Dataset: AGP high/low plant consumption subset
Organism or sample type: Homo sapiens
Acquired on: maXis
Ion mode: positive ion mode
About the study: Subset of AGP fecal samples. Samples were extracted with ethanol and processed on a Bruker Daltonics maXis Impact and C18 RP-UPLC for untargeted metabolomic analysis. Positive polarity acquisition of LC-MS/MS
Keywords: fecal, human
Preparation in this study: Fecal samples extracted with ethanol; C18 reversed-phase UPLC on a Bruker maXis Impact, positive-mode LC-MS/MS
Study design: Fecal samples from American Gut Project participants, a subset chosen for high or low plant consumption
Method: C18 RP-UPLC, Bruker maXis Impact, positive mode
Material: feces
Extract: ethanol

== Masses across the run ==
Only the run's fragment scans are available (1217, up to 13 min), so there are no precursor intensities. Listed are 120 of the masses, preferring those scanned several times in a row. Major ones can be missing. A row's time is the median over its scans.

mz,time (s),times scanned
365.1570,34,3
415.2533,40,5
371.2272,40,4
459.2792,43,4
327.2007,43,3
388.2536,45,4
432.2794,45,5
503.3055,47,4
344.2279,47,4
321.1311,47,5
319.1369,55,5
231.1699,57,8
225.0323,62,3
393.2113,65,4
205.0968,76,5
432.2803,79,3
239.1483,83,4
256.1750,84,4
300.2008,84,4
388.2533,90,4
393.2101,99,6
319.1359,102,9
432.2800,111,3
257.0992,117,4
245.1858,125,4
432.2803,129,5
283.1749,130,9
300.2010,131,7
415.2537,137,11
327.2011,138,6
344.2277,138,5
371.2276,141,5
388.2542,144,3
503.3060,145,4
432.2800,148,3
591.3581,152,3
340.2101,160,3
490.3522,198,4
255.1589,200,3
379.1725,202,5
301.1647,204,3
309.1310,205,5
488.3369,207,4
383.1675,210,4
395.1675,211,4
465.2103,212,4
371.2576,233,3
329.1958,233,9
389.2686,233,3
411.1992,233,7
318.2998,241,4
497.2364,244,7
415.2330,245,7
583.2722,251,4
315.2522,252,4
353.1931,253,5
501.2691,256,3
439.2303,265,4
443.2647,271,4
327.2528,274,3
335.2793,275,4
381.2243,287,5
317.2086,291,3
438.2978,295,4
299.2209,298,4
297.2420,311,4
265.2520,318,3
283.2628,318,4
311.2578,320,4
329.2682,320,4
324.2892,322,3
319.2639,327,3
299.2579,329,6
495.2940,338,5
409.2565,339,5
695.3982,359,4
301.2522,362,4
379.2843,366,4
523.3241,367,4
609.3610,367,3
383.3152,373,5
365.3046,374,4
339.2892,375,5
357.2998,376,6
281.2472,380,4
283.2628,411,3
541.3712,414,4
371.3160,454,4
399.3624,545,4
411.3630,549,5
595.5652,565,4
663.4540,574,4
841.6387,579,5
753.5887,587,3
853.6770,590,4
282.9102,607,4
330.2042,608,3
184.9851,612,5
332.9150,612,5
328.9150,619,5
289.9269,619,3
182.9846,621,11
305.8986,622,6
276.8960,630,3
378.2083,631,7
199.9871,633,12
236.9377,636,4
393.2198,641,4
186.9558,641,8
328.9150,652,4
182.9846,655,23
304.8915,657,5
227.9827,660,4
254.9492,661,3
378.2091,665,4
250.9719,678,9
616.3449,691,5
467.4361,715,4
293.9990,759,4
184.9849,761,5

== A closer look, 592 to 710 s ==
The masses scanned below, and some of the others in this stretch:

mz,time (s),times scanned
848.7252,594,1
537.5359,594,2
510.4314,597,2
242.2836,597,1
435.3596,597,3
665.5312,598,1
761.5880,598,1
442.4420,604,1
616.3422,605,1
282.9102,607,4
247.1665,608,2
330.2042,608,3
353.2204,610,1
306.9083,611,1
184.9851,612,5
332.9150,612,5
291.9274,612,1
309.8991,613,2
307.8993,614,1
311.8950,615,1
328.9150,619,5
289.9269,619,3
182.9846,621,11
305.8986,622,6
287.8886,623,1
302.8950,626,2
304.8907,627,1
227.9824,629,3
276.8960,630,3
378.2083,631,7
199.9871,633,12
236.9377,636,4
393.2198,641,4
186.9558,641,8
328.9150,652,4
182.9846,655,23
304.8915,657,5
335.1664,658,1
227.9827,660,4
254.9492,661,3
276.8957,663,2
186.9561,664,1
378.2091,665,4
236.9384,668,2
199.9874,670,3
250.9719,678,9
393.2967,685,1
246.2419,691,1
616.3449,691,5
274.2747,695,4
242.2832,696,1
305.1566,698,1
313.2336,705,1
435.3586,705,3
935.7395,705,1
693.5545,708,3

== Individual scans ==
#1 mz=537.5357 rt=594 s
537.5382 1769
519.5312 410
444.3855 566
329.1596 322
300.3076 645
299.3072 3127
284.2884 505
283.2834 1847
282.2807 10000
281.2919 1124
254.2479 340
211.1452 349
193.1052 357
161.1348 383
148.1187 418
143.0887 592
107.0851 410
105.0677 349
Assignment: Best ion formula, uncertain: C34H69N2O2+. The call may need more than this one scan.

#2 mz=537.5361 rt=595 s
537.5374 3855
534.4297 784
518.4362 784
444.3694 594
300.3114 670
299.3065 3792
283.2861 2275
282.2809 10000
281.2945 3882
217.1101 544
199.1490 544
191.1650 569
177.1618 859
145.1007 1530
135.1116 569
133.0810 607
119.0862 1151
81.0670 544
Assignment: Best ion formula, uncertain: C34H69N2O2+. A better scan would help confirm this.

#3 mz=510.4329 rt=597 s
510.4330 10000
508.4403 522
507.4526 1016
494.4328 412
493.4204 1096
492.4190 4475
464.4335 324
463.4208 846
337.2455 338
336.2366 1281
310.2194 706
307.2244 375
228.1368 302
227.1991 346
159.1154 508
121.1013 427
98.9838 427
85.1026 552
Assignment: Neutral losses: H2O to 492.4190. Small ions: 159.1154 C12H15+. Formula candidates: C31H60NO2S+, score 0.15.

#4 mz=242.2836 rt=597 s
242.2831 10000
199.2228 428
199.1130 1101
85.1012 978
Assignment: Composition C16H36N+; not identified further.

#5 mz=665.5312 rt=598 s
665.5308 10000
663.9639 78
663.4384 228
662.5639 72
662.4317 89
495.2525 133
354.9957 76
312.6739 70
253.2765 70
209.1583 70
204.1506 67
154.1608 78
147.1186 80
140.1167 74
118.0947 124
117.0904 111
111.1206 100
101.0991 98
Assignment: Small ions: 140.1167 C7H14N3+, 117.0904 C6H13O2+.

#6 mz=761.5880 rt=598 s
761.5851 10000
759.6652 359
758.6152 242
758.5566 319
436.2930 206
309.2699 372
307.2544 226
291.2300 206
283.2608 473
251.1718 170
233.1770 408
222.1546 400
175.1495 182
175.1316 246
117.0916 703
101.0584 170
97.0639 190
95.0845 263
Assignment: Small ions: 95.0845 C7H11+.

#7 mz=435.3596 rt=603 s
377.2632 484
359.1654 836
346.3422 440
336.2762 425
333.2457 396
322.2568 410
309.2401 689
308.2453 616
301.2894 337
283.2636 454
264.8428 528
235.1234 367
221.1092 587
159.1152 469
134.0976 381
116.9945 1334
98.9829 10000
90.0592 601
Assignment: [M+H]+ of C24H51O4P; a weak lead is Tris(2-ethylhexyl)phosphate, CCCCC(CC)COP(=O)(OCC(CC)CCCC)OCC(CC)CCCC or something close to it. (p = 0.55). Likely class: Organic phosphoric acids and derivatives.
Chance of each structure for C24H51O4P [M+H]+: 33% Tris(2-ethylhexyl)phosphate, CCCCC(CC)COP(=O)(OCC(CC)CCCC)OCC(CC)CCCC; 4% didodecyl hydrogen phosphate, CCCCCCCCCCCCOP(=O)(O)OCCCCCCCCCCCC; 3% trioctyl phosphate, CCCCCCCCOP(=O)(OCCCCCCCC)OCCCCCCCC; 60% none of these
Annotated peaks: 98.9829: H4O4P+; 159.1152: C12H15+

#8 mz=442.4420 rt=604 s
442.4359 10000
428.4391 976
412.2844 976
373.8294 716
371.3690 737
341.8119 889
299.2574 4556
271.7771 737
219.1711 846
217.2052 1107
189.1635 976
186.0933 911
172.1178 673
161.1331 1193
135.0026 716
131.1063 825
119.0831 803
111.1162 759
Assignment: Small ions: 172.1178 C6H14N5O+, 131.1063 C7H15O2+, 111.1162 C8H15+. Formula candidates: C31H56N+, score 0.09.

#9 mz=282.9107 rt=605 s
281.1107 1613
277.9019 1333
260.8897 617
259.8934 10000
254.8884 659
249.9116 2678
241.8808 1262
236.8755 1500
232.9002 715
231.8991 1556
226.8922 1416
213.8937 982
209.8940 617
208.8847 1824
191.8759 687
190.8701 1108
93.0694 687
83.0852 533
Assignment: Likely inorganic or metal-containing ion. (p = 0.65)

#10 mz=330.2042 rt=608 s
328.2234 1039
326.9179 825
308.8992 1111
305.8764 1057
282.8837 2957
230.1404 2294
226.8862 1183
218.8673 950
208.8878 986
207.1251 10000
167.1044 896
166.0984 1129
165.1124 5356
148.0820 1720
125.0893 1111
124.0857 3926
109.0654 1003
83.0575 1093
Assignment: Best ion formula, uncertain: C20H28NO3+. A better scan would help confirm this. Some main peaks are unassigned, so the spectrum may be mixed.

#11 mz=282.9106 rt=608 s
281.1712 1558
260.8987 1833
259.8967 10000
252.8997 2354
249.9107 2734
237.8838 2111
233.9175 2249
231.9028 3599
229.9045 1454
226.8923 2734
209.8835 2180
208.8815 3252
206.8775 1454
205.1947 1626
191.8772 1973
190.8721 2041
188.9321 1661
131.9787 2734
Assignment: Likely inorganic or metal-containing ion. (p = 0.65)

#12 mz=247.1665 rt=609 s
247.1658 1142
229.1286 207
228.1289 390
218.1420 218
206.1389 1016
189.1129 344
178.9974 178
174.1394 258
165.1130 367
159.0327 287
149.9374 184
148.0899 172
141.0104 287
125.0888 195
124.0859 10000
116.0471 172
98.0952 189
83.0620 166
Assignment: Best ion formula, uncertain: C12H19N6+. A better scan would help confirm this. (p = 0.81).
Annotated peaks: 124.0859: C6H10N3+; 206.1389: C10H16N5+ (C2H3N lost); 247.1658: precursor

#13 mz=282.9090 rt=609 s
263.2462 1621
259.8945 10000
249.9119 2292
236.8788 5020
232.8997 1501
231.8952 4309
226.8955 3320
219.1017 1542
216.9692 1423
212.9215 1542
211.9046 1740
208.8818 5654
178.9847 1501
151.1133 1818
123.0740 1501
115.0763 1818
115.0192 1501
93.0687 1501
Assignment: Likely inorganic or metal-containing ion. (p = 0.65)

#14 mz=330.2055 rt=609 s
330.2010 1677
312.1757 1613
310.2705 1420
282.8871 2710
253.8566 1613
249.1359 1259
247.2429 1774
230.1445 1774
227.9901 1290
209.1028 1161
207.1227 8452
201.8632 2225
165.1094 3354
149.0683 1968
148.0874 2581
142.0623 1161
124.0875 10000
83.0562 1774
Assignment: Best ion formula, uncertain: C20H28NO3+. Some main peaks are unassigned, so the spectrum may be mixed.

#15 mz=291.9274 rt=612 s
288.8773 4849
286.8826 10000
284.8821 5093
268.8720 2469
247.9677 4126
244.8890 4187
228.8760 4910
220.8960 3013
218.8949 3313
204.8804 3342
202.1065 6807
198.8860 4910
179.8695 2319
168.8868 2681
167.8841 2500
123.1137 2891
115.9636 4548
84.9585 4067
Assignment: Likely inorganic or metal-containing ion. (p = 0.65)

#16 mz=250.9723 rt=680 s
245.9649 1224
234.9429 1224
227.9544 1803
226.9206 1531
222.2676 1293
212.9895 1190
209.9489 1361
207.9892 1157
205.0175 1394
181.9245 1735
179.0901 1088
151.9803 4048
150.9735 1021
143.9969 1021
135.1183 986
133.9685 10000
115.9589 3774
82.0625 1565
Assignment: Likely inorganic or metal-containing ion. A better scan would help confirm this. (p = 0.78)

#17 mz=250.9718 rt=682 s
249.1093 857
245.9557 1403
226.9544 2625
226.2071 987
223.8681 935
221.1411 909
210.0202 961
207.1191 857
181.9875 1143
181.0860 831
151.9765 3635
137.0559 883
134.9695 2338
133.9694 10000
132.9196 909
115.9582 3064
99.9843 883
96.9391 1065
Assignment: Likely inorganic or metal-containing ion. (p = 0.65)

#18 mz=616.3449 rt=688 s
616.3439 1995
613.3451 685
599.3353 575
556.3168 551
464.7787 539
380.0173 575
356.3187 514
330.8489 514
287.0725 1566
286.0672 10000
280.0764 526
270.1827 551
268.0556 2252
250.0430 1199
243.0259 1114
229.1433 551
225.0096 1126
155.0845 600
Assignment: C27H55NO12P+; most likely C27H54NO12P as [M+H]+. No structure assigned. A better scan would help confirm this. (p = 0.74).
Annotated peaks: 155.0845: C12H11+; 268.0556: C8H15NO7P+; 270.1827: C18H24NO+; 280.0764: C6H19NO9P+; 286.0672: C8H17NO8P+; 616.3439: precursor

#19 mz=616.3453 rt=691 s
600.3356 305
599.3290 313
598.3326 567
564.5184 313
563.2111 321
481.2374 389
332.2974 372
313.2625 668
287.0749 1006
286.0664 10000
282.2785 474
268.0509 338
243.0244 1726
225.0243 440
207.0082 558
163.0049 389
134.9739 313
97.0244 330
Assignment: C27H55NO12P+; most likely C27H54NO12P as [M+H]+. No structure assigned. (p = 0.74).
Annotated peaks: 243.0244: C6H12O8P+; 282.2785: C18H36NO+; 286.0664: C8H17NO8P+; 287.0749: C12H15O8+; 598.3326: C27H53NO11P+ (H2O lost)

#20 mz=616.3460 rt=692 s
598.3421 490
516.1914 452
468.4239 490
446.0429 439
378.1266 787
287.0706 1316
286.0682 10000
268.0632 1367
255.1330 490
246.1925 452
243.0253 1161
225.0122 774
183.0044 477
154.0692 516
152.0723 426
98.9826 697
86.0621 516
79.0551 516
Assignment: C27H55NO12P+; most likely C27H54NO12P as [M+H]+. No structure assigned. A better scan would help confirm this. (p = 0.74).
Annotated peaks: 98.9826: H4O4P+; 154.0692: C4H12NO5+; 183.0044: C4H8O6P+; 243.0253: C6H12O8P+; 255.1330: C10H24O5P+

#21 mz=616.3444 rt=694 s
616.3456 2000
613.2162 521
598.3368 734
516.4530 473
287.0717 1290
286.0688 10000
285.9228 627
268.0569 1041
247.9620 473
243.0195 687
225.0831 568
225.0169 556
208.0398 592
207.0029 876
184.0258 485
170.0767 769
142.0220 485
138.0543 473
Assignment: C27H55NO12P+; most likely C27H54NO12P as [M+H]+. No structure assigned. A better scan would help confirm this. (p = 0.74).
Annotated peaks: 138.0543: C7H8NO2+; 207.0029: C6H8O6P+; 243.0195: C13H8O3P+; 268.0569: C8H15NO7P+; 286.0688: C15H12NO5+; 616.3456: precursor

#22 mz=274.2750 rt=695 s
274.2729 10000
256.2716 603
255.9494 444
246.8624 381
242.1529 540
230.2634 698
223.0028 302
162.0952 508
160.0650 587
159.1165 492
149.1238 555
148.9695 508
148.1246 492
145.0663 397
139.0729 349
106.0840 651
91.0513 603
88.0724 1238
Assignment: Best ion formula, uncertain: C16H36NO2+. A better scan would help confirm this.

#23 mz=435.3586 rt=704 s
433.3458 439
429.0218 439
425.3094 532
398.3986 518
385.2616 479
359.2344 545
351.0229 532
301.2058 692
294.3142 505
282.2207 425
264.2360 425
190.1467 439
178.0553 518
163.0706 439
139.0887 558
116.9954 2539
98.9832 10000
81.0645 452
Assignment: Tentatively Tris(2-ethylhexyl)phosphate, CCCCC(CC)COP(=O)(OCC(CC)CCCC)OCC(CC)CCCC (C24H51O4P, [M+H]+). (p = 0.56).
Chance of each structure for C24H51O4P [M+H]+: 56% Tris(2-ethylhexyl)phosphate, CCCCC(CC)COP(=O)(OCC(CC)CCCC)OCC(CC)CCCC; 3% didodecyl hydrogen phosphate, CCCCCCCCCCCCOP(=O)(O)OCCCCCCCCCCCC; 41% none of these
Annotated peaks: 98.9832: H4O4P+

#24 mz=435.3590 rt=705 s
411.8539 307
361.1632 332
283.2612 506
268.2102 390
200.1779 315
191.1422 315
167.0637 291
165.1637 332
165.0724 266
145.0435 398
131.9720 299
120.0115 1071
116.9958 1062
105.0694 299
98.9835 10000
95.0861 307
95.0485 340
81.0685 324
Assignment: C24H52O4P+; most likely C24H51O4P as [M+H]+. No structure assigned. (p = 0.85).
Annotated peaks: 98.9835: H4O4P+

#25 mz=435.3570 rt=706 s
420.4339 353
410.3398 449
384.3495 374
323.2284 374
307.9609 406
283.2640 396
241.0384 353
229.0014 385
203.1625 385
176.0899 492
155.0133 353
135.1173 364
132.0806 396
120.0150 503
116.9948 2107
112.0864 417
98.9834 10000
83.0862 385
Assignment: C24H52O4P+; most likely C24H51O4P as [M+H]+. No structure assigned. A better scan would help confirm this. (p = 0.80).
Chance of each structure for C24H51O4P [M+H]+: 27% Tris(2-ethylhexyl)phosphate, CCCCC(CC)COP(=O)(OCC(CC)CCCC)OCC(CC)CCCC; 3% didodecyl hydrogen phosphate, CCCCCCCCCCCCOP(=O)(O)OCCCCCCCCCCCC; 70% none of these
Annotated peaks: 98.9834: H4O4P+

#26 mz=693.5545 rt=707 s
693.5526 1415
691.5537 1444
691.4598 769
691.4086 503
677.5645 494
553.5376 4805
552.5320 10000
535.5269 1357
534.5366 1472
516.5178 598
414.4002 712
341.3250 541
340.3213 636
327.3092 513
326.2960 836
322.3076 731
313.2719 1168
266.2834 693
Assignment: Best ion formula, uncertain: C37H78N2O7P+. (p = 0.55).
Annotated peaks: 266.2834: C18H36N+; 313.2719: C19H37O3+; 322.3076: C21H40NO+; 552.5320: C35H70NO3+; 693.5526: precursor

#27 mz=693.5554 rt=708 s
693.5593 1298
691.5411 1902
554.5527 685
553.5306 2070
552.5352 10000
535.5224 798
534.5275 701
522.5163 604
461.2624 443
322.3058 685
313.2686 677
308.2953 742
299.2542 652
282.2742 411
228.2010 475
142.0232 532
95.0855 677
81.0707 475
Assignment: Likely the lipid PE-Cer 35:0;O3 (C37H77N2O7P, [M+H]+). A better scan would help confirm this. (p = 0.81).
Annotated peaks: 95.0855: C7H11+

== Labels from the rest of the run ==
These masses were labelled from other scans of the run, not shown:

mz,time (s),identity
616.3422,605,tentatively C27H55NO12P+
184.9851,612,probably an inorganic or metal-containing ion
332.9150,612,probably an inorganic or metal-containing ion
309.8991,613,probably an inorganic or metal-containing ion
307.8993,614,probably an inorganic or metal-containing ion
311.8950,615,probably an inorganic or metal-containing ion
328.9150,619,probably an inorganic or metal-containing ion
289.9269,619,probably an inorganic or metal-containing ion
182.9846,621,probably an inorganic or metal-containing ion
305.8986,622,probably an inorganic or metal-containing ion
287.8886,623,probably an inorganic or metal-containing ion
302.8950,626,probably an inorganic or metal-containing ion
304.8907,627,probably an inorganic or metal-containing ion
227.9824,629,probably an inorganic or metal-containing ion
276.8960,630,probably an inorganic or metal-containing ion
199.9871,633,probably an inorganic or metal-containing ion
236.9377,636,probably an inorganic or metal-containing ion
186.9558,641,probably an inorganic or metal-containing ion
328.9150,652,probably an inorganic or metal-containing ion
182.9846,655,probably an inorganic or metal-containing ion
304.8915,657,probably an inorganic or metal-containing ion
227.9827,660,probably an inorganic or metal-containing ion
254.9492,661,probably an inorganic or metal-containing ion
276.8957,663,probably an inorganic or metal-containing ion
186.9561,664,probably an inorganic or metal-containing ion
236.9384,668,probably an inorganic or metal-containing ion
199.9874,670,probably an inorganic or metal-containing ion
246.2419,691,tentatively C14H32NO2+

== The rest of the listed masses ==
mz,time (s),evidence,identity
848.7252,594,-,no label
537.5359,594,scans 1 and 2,tentatively C34H69N2O2+
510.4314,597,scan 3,no label
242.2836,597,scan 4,probably C16H36N+
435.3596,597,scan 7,"tentatively Tris(2-ethylhexyl)phosphate or an isomer, C24H51O4P [M+H]+, usually a lab contaminant"
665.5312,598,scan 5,no label
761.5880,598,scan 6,no label
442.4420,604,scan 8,no label
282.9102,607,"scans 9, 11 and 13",probably an inorganic or metal-containing ion
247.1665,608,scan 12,tentatively C12H19N6+
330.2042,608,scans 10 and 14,tentatively C20H28NO3+ (the spectrum may be mixed)
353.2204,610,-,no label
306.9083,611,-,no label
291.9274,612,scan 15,probably an inorganic or metal-containing ion
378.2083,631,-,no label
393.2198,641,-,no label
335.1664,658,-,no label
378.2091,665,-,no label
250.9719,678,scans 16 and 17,probably an inorganic or metal-containing ion
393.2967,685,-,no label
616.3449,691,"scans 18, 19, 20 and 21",probably C27H54NO12P [M+H]+
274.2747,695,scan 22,tentatively C16H36NO2+
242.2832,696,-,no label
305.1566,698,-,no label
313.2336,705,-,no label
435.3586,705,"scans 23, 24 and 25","tentatively Tris(2-ethylhexyl)phosphate, C24H51O4P [M+H]+, usually a lab contaminant"
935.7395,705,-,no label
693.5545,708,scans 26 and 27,"likely PE-Cer 35:0;O3, C37H77N2O7P [M+H]+"